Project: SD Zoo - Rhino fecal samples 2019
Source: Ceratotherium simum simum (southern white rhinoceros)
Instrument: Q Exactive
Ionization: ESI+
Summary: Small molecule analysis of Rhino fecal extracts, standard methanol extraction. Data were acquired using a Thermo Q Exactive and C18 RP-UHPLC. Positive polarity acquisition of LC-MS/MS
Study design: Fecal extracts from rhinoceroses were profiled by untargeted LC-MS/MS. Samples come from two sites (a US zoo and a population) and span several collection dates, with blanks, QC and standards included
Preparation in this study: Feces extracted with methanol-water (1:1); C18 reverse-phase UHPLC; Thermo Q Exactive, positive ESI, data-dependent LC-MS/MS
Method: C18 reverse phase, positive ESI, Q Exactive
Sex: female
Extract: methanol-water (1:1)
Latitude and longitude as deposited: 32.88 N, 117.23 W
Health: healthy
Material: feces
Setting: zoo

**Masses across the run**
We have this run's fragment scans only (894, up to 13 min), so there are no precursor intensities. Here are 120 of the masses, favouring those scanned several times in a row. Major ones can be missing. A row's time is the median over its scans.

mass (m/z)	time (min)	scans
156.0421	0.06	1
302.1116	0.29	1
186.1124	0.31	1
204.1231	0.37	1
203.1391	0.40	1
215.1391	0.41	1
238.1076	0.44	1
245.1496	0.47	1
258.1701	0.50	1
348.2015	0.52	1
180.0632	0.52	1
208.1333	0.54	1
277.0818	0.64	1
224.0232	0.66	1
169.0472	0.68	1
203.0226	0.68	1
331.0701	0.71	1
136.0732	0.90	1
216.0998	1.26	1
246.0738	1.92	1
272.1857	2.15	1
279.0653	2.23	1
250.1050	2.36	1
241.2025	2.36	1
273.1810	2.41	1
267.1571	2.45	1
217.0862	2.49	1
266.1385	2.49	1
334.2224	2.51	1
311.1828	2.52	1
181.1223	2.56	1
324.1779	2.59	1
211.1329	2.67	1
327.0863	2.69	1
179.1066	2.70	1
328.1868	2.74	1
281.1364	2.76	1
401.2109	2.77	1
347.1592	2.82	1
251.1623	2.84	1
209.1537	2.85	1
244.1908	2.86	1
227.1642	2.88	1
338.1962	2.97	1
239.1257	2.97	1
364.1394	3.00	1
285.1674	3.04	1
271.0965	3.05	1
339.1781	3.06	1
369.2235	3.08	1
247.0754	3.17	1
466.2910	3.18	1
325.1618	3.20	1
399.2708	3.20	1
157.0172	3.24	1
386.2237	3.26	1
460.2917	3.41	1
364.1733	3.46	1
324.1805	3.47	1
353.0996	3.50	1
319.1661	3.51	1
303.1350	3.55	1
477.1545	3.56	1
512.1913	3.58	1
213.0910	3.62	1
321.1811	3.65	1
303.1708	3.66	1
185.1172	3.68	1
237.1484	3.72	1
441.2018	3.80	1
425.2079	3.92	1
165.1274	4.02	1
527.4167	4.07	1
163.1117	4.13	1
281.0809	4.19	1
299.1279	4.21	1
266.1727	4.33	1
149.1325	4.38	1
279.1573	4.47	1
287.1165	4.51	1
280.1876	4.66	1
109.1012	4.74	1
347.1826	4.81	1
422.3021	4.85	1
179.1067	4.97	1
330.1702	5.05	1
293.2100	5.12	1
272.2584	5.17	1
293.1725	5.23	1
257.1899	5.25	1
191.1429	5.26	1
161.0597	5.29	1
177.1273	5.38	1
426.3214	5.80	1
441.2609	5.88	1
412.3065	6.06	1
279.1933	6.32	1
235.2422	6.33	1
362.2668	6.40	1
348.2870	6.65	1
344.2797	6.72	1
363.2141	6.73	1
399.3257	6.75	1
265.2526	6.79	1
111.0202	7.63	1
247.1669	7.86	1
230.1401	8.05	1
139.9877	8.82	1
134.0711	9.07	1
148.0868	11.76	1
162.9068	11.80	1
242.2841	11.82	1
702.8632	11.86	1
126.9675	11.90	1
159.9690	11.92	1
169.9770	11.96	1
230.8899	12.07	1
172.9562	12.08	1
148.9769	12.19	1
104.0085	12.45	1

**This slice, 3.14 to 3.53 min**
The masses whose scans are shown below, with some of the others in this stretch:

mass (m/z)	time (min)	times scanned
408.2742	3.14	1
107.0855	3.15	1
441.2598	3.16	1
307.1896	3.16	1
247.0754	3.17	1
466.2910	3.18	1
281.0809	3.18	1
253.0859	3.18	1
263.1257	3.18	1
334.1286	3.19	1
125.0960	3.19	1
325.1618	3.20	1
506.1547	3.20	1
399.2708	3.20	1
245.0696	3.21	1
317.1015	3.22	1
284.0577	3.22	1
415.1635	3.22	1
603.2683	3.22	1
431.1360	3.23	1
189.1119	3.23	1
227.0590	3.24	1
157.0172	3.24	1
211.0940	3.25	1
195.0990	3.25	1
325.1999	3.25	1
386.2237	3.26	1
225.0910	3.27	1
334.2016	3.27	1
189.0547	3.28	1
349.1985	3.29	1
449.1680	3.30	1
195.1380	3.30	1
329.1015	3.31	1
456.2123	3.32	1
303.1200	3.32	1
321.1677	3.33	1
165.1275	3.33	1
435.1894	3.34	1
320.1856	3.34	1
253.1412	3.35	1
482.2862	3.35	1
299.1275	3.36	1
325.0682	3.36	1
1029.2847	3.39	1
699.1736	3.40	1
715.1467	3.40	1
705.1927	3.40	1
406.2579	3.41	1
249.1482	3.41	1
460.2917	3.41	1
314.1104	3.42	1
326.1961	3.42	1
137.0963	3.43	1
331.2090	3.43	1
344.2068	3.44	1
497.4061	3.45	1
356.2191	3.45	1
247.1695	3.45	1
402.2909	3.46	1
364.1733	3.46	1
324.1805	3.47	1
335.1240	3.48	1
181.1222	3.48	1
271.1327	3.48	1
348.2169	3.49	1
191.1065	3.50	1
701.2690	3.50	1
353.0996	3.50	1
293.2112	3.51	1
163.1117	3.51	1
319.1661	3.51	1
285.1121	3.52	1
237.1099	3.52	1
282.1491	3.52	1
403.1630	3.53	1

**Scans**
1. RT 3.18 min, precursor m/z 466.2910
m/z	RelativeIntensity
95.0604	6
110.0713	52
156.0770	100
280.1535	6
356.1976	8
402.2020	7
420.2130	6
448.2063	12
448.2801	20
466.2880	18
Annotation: Likely formula C24H39N3O6 ([M+H]+, ion C24H40N3O6+). Confidence 0.76. Class: Carboxylic acids and derivatives.
Fragment ions:
- 466.2880 C24H40N3O6+ (precursor)
- 448.2801 C24H38N3O5+ loss of H2O
- 280.1535 C15H22NO4+
- 156.0770 C6H10N3O2+
- 110.0713 C5H8N3+
- 95.0604 C5H7N2+

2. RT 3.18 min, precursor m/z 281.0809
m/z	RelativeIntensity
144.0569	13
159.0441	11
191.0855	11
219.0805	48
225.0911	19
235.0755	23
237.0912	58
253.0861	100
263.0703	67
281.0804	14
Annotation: Ion formula C17H13O4+; adduct and structure open. Confidence 1.00. Class: Naphthalenes.
Fragment ions:
- 281.0804 C17H13O4+ (precursor)
- 263.0703 C17H11O3+ loss of H2O
- 253.0861 C16H13O3+ loss of CO
- 237.0912 C16H13O2+ loss of CO2
- 235.0755 C16H11O2+ loss of CH2O2
- 225.0911 C15H13O2+ loss of C2O2
- 219.0805 C16H11O+ loss of CH2O3
- 191.0855 C15H11+ loss of C2H2O4
- 159.0441 C10H7O2+
- 144.0569 C10H8O+•

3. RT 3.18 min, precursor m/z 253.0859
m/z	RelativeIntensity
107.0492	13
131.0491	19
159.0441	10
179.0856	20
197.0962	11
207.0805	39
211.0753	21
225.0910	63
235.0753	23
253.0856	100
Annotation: Ion formula C16H13O3+; adduct and structure open. Confidence 1.00.
Fragment ions:
- 253.0856 C16H13O3+ (precursor)
- 235.0753 C16H11O2+ loss of H2O
- 225.0910 C15H13O2+ loss of CO
- 211.0753 C14H11O2+ loss of C2H2O
- 207.0805 C15H11O+ loss of CH2O2
- 197.0962 C14H13O+ loss of C2O2
- 179.0856 C14H11+ loss of C2H2O3
- 159.0441 C10H7O2+ loss of C6H6O
- 131.0491 C9H7O+
- 107.0492 C7H7O+

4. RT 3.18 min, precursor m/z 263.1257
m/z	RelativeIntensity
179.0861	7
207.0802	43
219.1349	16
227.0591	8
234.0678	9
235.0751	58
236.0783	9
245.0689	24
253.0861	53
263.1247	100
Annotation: Best ion formula, uncertain: C13H20NaO4+. A better scan would help confirm this.

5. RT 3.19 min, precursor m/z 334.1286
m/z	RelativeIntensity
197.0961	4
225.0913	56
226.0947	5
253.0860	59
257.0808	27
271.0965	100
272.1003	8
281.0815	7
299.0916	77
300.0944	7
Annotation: Likely formula C17H16O6 ([M+NH4]+, ion C17H20NO6+). Confidence 0.98.
Ranked candidates for C17H16O6 [M+NH4]+:
- 20% O=C(O)Cc1cc(Cc2ccc(O)c(CC(=O)O)c2)ccc1O
- 4% O=C(O)CCc1ccc(O)c(-c2cc(CC(=O)O)ccc2O)c1 (in silico)
- 76% none of these
Fragment ions:
- 299.0916 C17H15O5+ loss of H2O + NH3
- 281.0815 C17H13O4+ loss of 2 H2O + NH3
- 271.0965 C16H15O4+ loss of CH5NO2
- 257.0808 C15H13O4+ loss of C2H7NO2
- 253.0860 C16H13O3+
- 225.0913 C15H13O2+
- 197.0961 C14H13O+

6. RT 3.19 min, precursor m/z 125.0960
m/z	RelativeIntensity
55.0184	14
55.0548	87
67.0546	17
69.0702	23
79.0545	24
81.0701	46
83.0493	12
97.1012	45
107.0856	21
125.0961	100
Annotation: Likely formula C8H12O ([M+H]+, ion C8H13O+). Confidence 0.79.
Fragment ions:
- 125.0961 C8H13O+ (precursor)
- 107.0856 C8H11+ loss of H2O
- 97.1012 C7H13+ loss of CO
- 83.0493 C5H7O+ loss of C3H6
- 81.0701 C6H9+ loss of C2H4O
- 79.0545 C6H7+ loss of C2H6O
- 69.0702 C5H9+ loss of C3H4O
- 67.0546 C5H7+ loss of C3H6O
- 55.0548 C4H7+ loss of C4H6O
- 55.0184 C3H3O+ loss of C5H10

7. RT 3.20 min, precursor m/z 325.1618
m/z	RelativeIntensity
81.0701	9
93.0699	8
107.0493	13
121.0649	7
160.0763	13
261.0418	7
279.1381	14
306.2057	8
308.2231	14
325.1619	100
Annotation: Best ion formula, uncertain: C15H26NaO6+. A better scan would help confirm this. Confidence 0.74.
Fragment ions:
- 325.1619 C15H26NaO6+ (precursor)
- 121.0649 C8H9O+
- 107.0493 C7H7O+
- 93.0699 C7H9+
- 81.0701 C6H9+

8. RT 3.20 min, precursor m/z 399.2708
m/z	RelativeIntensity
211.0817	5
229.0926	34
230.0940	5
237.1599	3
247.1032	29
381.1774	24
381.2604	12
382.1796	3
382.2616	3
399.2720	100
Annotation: Best ion formula, uncertain: C20H40NaO6+.

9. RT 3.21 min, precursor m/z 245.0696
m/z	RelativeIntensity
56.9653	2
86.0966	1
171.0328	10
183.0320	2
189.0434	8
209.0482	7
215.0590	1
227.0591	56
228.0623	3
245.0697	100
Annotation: Reads as metal adduct ion. Confidence 0.92.

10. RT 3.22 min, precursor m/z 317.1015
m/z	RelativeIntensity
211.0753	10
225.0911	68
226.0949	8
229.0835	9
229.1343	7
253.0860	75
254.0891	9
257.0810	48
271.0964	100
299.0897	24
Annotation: Appears at about the same time as scan 5, and together they fit one molecule, C17H16O6, as [M+NH4]+ there and [M+H]+ here. The ion is then C17H17O6+.
Ranked candidates for C17H16O6 [M+H]+:
- 10% O=C(O)Cc1cc(Cc2ccc(O)c(CC(=O)O)c2)ccc1O
- 6% CC1(C)OC(CC(=O)O)CC2=C1C(=O)c1c(O)cccc1C2=O
- 84% none of these
Fragment ions:
- 271.0964 C16H15O4+ loss of CH2O2
- 257.0810 C15H13O4+ loss of C2H4O2
- 253.0860 C16H13O3+ loss of CH2O2 + H2O
- 225.0911 C15H13O2+ loss of C2H4O4
- 211.0753 C14H11O2+

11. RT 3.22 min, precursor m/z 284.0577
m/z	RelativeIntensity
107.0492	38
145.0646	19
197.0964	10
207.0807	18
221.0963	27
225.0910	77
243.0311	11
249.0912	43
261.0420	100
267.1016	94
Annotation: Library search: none. Formula: undetermined. By mass alone: 145.0646 C10H9O+, 107.0492 C7H7O+.

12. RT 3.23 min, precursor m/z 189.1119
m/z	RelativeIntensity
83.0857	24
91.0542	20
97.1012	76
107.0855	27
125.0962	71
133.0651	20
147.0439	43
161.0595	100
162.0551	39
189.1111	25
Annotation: Likely formula C9H16O4 ([M+H]+, ion C9H17O4+).

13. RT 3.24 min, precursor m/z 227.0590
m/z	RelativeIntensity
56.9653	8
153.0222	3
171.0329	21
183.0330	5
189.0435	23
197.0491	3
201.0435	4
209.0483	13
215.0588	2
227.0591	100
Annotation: Reads as metal adduct ion. Confidence 0.97.

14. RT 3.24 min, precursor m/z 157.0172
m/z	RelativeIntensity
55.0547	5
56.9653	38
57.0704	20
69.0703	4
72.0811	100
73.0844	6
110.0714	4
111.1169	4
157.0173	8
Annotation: Reads as inorganic or metal-containing ion. A better scan would help confirm this. Confidence 0.78.

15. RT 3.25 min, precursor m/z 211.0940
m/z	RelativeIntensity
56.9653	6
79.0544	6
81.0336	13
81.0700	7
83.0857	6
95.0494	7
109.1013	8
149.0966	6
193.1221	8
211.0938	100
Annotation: Comes out with scan 12, and the two masses fit one molecule, C9H16O4, as [M+H]+ there and [M+Na]+ here. From this scan alone: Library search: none. Formula: undetermined. By mass alone: 109.1013 C8H13+, 83.0857 C6H11+, 81.0700 C6H9+.

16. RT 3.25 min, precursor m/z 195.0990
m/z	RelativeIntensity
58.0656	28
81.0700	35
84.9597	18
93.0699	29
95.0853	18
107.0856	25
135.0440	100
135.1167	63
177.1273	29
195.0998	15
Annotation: Best ion formula, uncertain: C9H16NaO3+. This spectrum alone may not be enough to confirm it.

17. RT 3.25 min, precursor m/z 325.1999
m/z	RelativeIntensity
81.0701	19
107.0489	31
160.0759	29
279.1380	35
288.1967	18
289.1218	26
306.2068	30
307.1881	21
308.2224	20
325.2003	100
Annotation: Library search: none. Formula: undetermined. By mass alone: 107.0489 C7H7O+, 81.0701 C6H9+.

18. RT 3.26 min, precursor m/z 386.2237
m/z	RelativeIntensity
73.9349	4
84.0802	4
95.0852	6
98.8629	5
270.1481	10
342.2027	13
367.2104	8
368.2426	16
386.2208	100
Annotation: Best ion formula, uncertain: C25H28N3O+. A better scan would help confirm this.

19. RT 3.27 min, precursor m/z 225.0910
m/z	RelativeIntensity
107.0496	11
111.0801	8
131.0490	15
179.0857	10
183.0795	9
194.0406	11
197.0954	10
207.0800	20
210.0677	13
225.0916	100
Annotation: Likely formula C15H12O2 ([M+H]+, ion C15H13O2+). Confidence 0.79.
Ranked candidates for C15H12O2 [M+H]+:
- 9% 4-(2H-chromen-2-yl)phenol, Oc1ccc(C2C=Cc3ccccc3O2)cc1
- 5% pterocarpan, c1ccc2c(c1)OC1c3ccccc3OCC21
- 4% 2-[3-(2-hydroxyphenyl)propa-1,2-dienyl]phenol, Oc1ccccc1C=C=Cc1ccccc1O
- 4% 2-(2H-chromen-2-yl)phenol, Oc1ccccc1C1C=Cc2ccccc2O1
- 3% 2-phenyl-2H-chromen-8-ol, Oc1cccc2c1OC(c1ccccc1)C=C2
- 75% none of these
Fragment ions:
- 225.0916 C15H13O2+ (precursor)
- 210.0677 C14H10O2+•
- 207.0800 C15H11O+ loss of H2O
- 197.0954 C14H13O+ loss of CO
- 179.0857 C14H11+ loss of CH2O2
- 131.0490 C9H7O+ loss of C6H6O
- 107.0496 C7H7O+

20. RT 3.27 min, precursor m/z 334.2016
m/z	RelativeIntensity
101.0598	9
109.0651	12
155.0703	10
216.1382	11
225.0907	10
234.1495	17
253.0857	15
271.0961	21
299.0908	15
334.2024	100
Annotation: Likely formula C19H27NO4 ([M+H]+, ion C19H28NO4+). A better scan would help confirm this. Confidence 0.81.
Fragment ions:
- 334.2024 C19H28NO4+ (precursor)
- 234.1495 C14H20NO2+
- 216.1382 C14H18NO+
- 155.0703 C8H11O3+
- 109.0651 C7H9O+
- 101.0598 C5H9O2+

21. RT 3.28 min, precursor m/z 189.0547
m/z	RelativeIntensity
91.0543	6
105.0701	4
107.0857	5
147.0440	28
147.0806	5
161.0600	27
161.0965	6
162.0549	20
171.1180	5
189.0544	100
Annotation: Ion formula C11H9O3+; adduct and structure open. Confidence 0.98.
Fragment ions:
- 189.0544 C11H9O3+ (precursor)
- 161.0600 C10H9O2+ loss of CO
- 147.0440 C9H7O2+ loss of C2H2O
- 105.0701 C8H9+ loss of C3O3
- 91.0543 C7H7+ loss of C4H2O3

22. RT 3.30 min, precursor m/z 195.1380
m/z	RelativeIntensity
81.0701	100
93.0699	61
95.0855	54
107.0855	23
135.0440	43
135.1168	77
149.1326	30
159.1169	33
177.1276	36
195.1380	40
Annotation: Ion formula C12H19O2+; adduct and structure open. Confidence 1.00.
Fragment ions:
- 195.1380 C12H19O2+ (precursor)
- 177.1276 C12H17O+ loss of H2O
- 159.1169 C12H15+ loss of 2 H2O
- 149.1326 C11H17+ loss of CH2O2
- 135.1168 C10H15+ loss of C2H4O2
- 107.0855 C8H11+ loss of C4H8O2
- 95.0855 C7H11+
- 93.0699 C7H9+
- 81.0701 C6H9+

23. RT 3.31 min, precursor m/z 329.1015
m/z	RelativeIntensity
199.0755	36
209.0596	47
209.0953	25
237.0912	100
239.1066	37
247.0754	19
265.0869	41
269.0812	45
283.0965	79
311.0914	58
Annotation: Likely formula C18H16O6 ([M+H]+, ion C18H17O6+). Confidence 0.96.
Fragment ions:
- 311.0914 C18H15O5+ loss of H2O
- 283.0965 C17H15O4+ loss of CH2O2
- 269.0812 C16H13O4+ loss of C2H4O2
- 265.0869 C17H13O3+ loss of CH2O2 + H2O
- 247.0754 C17H11O2+
- 239.1066 C16H15O2+ loss of C2H2O4
- 237.0912 C16H13O2+ loss of C2H4O4
- 209.0953 C15H13O+
- 209.0596 C14H9O2+
- 199.0755 C13H11O2+

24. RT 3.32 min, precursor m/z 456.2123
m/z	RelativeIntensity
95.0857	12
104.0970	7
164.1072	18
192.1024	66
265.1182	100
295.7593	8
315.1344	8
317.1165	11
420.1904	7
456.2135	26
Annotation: Ion formula C24H30N3O6+; adduct and structure open. Confidence 0.96.
Fragment ions:
- 456.2135 C24H30N3O6+ (precursor)
- 317.1165 C21H17O3+
- 315.1344 C17H19N2O4+
- 265.1182 C13H17N2O4+
- 192.1024 C11H14NO2+
- 164.1072 C10H14NO+
- 95.0857 C7H11+

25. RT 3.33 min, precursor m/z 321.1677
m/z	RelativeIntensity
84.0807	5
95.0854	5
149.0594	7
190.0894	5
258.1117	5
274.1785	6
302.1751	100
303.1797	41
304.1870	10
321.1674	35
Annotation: Best ion formula, uncertain: C16H26NaO5+. A better scan would help confirm this. Much of the strong signal is not assigned to this ion.

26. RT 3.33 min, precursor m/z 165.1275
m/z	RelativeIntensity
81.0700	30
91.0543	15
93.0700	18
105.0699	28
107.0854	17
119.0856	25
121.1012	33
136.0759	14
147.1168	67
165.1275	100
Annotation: Ion formula C11H17O+; adduct and structure open. Confidence 1.00. Class: Organooxygen compounds.
Fragment ions:
- 165.1275 C11H17O+ (precursor)
- 147.1168 C11H15+ loss of H2O
- 121.1012 C9H13+ loss of C2H4O
- 119.0856 C9H11+ loss of C2H6O
- 107.0854 C8H11+ loss of C3H6O
- 105.0699 C8H9+ loss of C3H8O
- 93.0700 C7H9+ loss of C4H8O
- 91.0543 C7H7+ loss of C4H10O
- 81.0700 C6H9+ loss of C5H8O

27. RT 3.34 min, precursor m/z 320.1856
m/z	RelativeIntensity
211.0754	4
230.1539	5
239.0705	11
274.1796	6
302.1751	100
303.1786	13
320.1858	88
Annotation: Likely formula C18H25NO4 ([M+H]+, ion C18H26NO4+). Confidence 0.74.
Fragment ions:
- 320.1858 C18H26NO4+ (precursor)
- 302.1751 C18H24NO3+ loss of H2O
- 274.1796 C17H24NO2+ loss of CH2O2
- 230.1539 C15H20NO+ loss of C3H6O3

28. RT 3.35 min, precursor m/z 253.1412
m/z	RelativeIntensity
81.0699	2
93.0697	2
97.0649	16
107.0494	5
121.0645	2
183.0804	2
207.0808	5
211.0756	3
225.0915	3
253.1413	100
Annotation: Best ion formula, uncertain: C12H22NaO4+. This spectrum alone may not be enough to confirm it. Confidence 0.74.
Fragment ions:
- 253.1413 C12H22NaO4+ (precursor)
- 121.0645 C8H9O+
- 107.0494 C7H7O+
- 97.0649 C6H9O+
- 93.0697 C7H9+
- 81.0699 C6H9+

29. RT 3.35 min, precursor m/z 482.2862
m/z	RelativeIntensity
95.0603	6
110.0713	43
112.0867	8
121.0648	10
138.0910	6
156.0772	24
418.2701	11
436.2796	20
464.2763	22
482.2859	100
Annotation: Likely formula C24H39N3O7 ([M+H]+, ion C24H40N3O7+). Confidence 0.86.
Fragment ions:
- 482.2859 C24H40N3O7+ (precursor)
- 464.2763 C24H38N3O6+ loss of H2O
- 436.2796 C23H38N3O5+ loss of CH2O2
- 418.2701 C23H36N3O4+ loss of CH2O2 + H2O
- 156.0772 C6H10N3O2+
- 138.0910 C8H12NO+
- 121.0648 C8H9O+
- 112.0867 C5H10N3+
- 110.0713 C5H8N3+
- 95.0603 C5H7N2+

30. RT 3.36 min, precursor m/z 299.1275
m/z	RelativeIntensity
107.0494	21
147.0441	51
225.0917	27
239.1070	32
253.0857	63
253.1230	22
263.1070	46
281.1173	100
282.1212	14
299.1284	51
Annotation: [M+H]+ of C18H18O4, probably Enterolactone, O=C1OCC(Cc2cccc(O)c2)C1Cc1cccc(O)c1. Confidence 0.72.
Ranked candidates for C18H18O4 [M+H]+:
- 72% Enterolactone, O=C1OCC(Cc2cccc(O)c2)C1Cc1cccc(O)c1
- 28% none of these
Fragment ions:
- 299.1284 C18H19O4+ (precursor)
- 281.1173 C18H17O3+ loss of H2O
- 263.1070 C18H15O2+ loss of 2 H2O
- 253.1230 C17H17O2+ loss of CH2O2
- 253.0857 C16H13O3+ loss of C2H6O
- 239.1070 C16H15O2+ loss of C2H4O2
- 225.0917 C15H13O2+ loss of C3H6O2
- 147.0441 C9H7O2+
- 107.0494 C7H7O+

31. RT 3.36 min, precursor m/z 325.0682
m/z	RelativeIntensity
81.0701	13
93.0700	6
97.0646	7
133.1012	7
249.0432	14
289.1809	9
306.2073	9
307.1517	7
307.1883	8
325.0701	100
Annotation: Best ion formula, uncertain: C16H14NaO6+.

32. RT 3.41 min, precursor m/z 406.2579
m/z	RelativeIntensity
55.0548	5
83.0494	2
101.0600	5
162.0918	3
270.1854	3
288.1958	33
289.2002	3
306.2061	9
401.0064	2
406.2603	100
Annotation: Likely formula C23H35NO5 ([M+H]+, ion C23H36NO5+). Confidence 0.75.
Fragment ions:
- 406.2603 C23H36NO5+ (precursor)
- 306.2061 C18H28NO3+
- 288.1958 C18H26NO2+
- 270.1854 C18H24NO+
- 162.0918 C10H12NO+
- 101.0600 C5H9O2+
- 83.0494 C5H7O+
- 55.0548 C4H7+

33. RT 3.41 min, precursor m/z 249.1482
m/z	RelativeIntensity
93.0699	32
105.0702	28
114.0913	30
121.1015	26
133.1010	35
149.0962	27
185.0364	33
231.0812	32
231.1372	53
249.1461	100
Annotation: Likely formula C15H20O3 ([M+H]+, ion C15H21O3+). Confidence 0.84.
Fragment ions:
- 249.1461 C15H21O3+ (precursor)
- 231.1372 C15H19O2+ loss of H2O
- 149.0962 C10H13O+
- 133.1010 C10H13+
- 121.1015 C9H13+
- 105.0702 C8H9+
- 93.0699 C7H9+

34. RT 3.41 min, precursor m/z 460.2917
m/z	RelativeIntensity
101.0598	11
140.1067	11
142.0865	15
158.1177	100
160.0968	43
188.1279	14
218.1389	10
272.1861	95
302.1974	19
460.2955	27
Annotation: Best ion formula, uncertain: C23H42NO8+. Confidence 0.63.
Fragment ions:
- 460.2955 C23H42NO8+ (precursor)
- 272.1861 C14H26NO4+
- 218.1389 C10H20NO4+
- 188.1279 C9H18NO3+
- 160.0968 C7H14NO3+
- 158.1177 C8H16NO2+
- 142.0865 C7H12NO2+
- 140.1067 C8H14NO+
- 101.0598 C5H9O2+

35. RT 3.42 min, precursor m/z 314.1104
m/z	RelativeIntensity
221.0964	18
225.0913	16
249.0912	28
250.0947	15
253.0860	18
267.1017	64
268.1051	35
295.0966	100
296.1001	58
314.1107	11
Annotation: Best ion formula, uncertain: C18H17O5+. The selected precursor is its M+1 isotope peak. Confidence 0.77.

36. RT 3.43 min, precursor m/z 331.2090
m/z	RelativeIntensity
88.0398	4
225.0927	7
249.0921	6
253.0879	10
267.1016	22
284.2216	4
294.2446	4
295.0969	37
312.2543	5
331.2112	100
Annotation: Ion formula C15H32NaO6+; adduct and structure open. This ion alone may not settle the call.

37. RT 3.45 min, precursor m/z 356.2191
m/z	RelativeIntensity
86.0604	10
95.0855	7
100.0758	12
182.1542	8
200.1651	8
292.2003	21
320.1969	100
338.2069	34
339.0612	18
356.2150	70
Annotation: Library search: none. Ranked ion formulas (unconfirmed): C17H30N3O5+ 0.41. Losses from the precursor: 2 H2O to 320.1969. By mass alone: 100.0758 C5H10NO+, 95.0855 C7H11+, 86.0604 C4H8NO+.

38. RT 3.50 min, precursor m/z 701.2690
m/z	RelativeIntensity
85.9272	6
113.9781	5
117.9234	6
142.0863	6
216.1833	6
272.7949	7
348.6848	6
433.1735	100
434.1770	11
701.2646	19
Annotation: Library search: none. Ranked ion formulas (unconfirmed): C38H40F2N4O5P+ 0.51; C41H39FN4O4P+ 0.48. Top candidate: [M+H]+ of C38H39F2N4O5P. By mass alone: 142.0863 C7H12NO2+.

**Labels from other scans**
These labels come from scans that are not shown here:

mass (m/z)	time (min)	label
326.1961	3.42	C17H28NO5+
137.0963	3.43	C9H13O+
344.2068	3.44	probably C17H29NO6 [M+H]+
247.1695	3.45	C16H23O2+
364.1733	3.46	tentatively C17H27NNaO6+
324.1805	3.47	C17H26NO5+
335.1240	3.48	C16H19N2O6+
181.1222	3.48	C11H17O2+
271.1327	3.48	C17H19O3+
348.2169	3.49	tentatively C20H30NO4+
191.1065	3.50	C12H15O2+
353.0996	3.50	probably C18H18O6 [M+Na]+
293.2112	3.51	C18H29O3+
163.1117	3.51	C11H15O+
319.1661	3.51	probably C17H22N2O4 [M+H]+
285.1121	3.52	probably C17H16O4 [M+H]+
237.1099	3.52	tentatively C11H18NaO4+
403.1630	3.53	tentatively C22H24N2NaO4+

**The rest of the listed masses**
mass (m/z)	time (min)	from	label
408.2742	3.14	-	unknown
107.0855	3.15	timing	probably [M+H-H2O]+ of the molecule that gives 125.0960 (C8H12O)
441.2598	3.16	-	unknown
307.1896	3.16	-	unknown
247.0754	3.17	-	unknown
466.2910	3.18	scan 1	probably C24H39N3O6 [M+H]+
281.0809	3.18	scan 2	C17H13O4+
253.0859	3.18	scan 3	C16H13O3+
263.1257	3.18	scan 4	tentatively C13H20NaO4+
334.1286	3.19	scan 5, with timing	probably [M+NH4]+ of the molecule that gives 317.1015 (C17H16O6)
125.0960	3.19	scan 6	probably C8H12O [M+H]+
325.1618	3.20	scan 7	tentatively C15H26NaO6+
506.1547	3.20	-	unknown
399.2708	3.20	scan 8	tentatively C20H40NaO6+
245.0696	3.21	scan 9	probably a metal adduct ion
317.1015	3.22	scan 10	probably C17H16O6 [M+H]+
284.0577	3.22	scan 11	unknown
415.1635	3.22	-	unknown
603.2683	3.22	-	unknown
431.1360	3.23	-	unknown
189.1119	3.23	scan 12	probably C9H16O4 [M+H]+
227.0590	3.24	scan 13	probably a metal adduct ion
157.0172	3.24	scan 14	probably an inorganic or metal-containing ion
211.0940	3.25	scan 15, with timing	probably [M+Na]+ of the molecule that gives 189.1119 (C9H16O4)
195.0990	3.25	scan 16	tentatively C9H16NaO3+
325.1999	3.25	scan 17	unknown
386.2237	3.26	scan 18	tentatively C25H28N3O+
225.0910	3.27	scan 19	probably C15H12O2 [M+H]+
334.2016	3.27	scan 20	probably C19H27NO4 [M+H]+
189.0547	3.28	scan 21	C11H9O3+
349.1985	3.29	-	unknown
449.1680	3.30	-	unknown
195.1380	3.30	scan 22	C12H19O2+
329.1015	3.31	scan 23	probably C18H16O6 [M+H]+
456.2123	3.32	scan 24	C24H30N3O6+
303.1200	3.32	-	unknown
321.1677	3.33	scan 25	tentatively C16H26NaO5+ (the spectrum may be mixed)
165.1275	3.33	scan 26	C11H17O+
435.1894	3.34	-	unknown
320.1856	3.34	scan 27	probably C18H25NO4 [M+H]+
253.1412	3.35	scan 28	tentatively C12H22NaO4+
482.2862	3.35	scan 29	probably C24H39N3O7 [M+H]+
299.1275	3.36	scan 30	likely Enterolactone, C18H18O4 [M+H]+
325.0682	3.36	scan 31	tentatively C16H14NaO6+
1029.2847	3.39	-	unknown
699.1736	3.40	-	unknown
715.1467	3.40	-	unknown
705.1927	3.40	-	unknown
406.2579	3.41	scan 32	probably C23H35NO5 [M+H]+
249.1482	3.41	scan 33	probably C15H20O3 [M+H]+
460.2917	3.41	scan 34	tentatively C23H42NO8+
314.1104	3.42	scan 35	perhaps an isotope peak of C18H17O5+
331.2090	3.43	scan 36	probably C15H32NaO6+
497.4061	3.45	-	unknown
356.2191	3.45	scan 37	unknown
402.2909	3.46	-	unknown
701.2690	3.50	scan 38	unknown
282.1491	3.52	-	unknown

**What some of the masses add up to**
- At 3.19 min, 2 masses probably come from one molecule, C8H12O: 125.0960 [M+H]+ and 107.0855 [M+H-H2O]+.
- At 3.22 min, 2 masses probably come from one molecule, C17H16O6: 317.1015 [M+H]+ and 334.1286 [M+NH4]+.
- At 3.23 min, 2 masses probably come from one molecule, C9H16O4: 189.1119 [M+H]+ and 211.0940 [M+Na]+.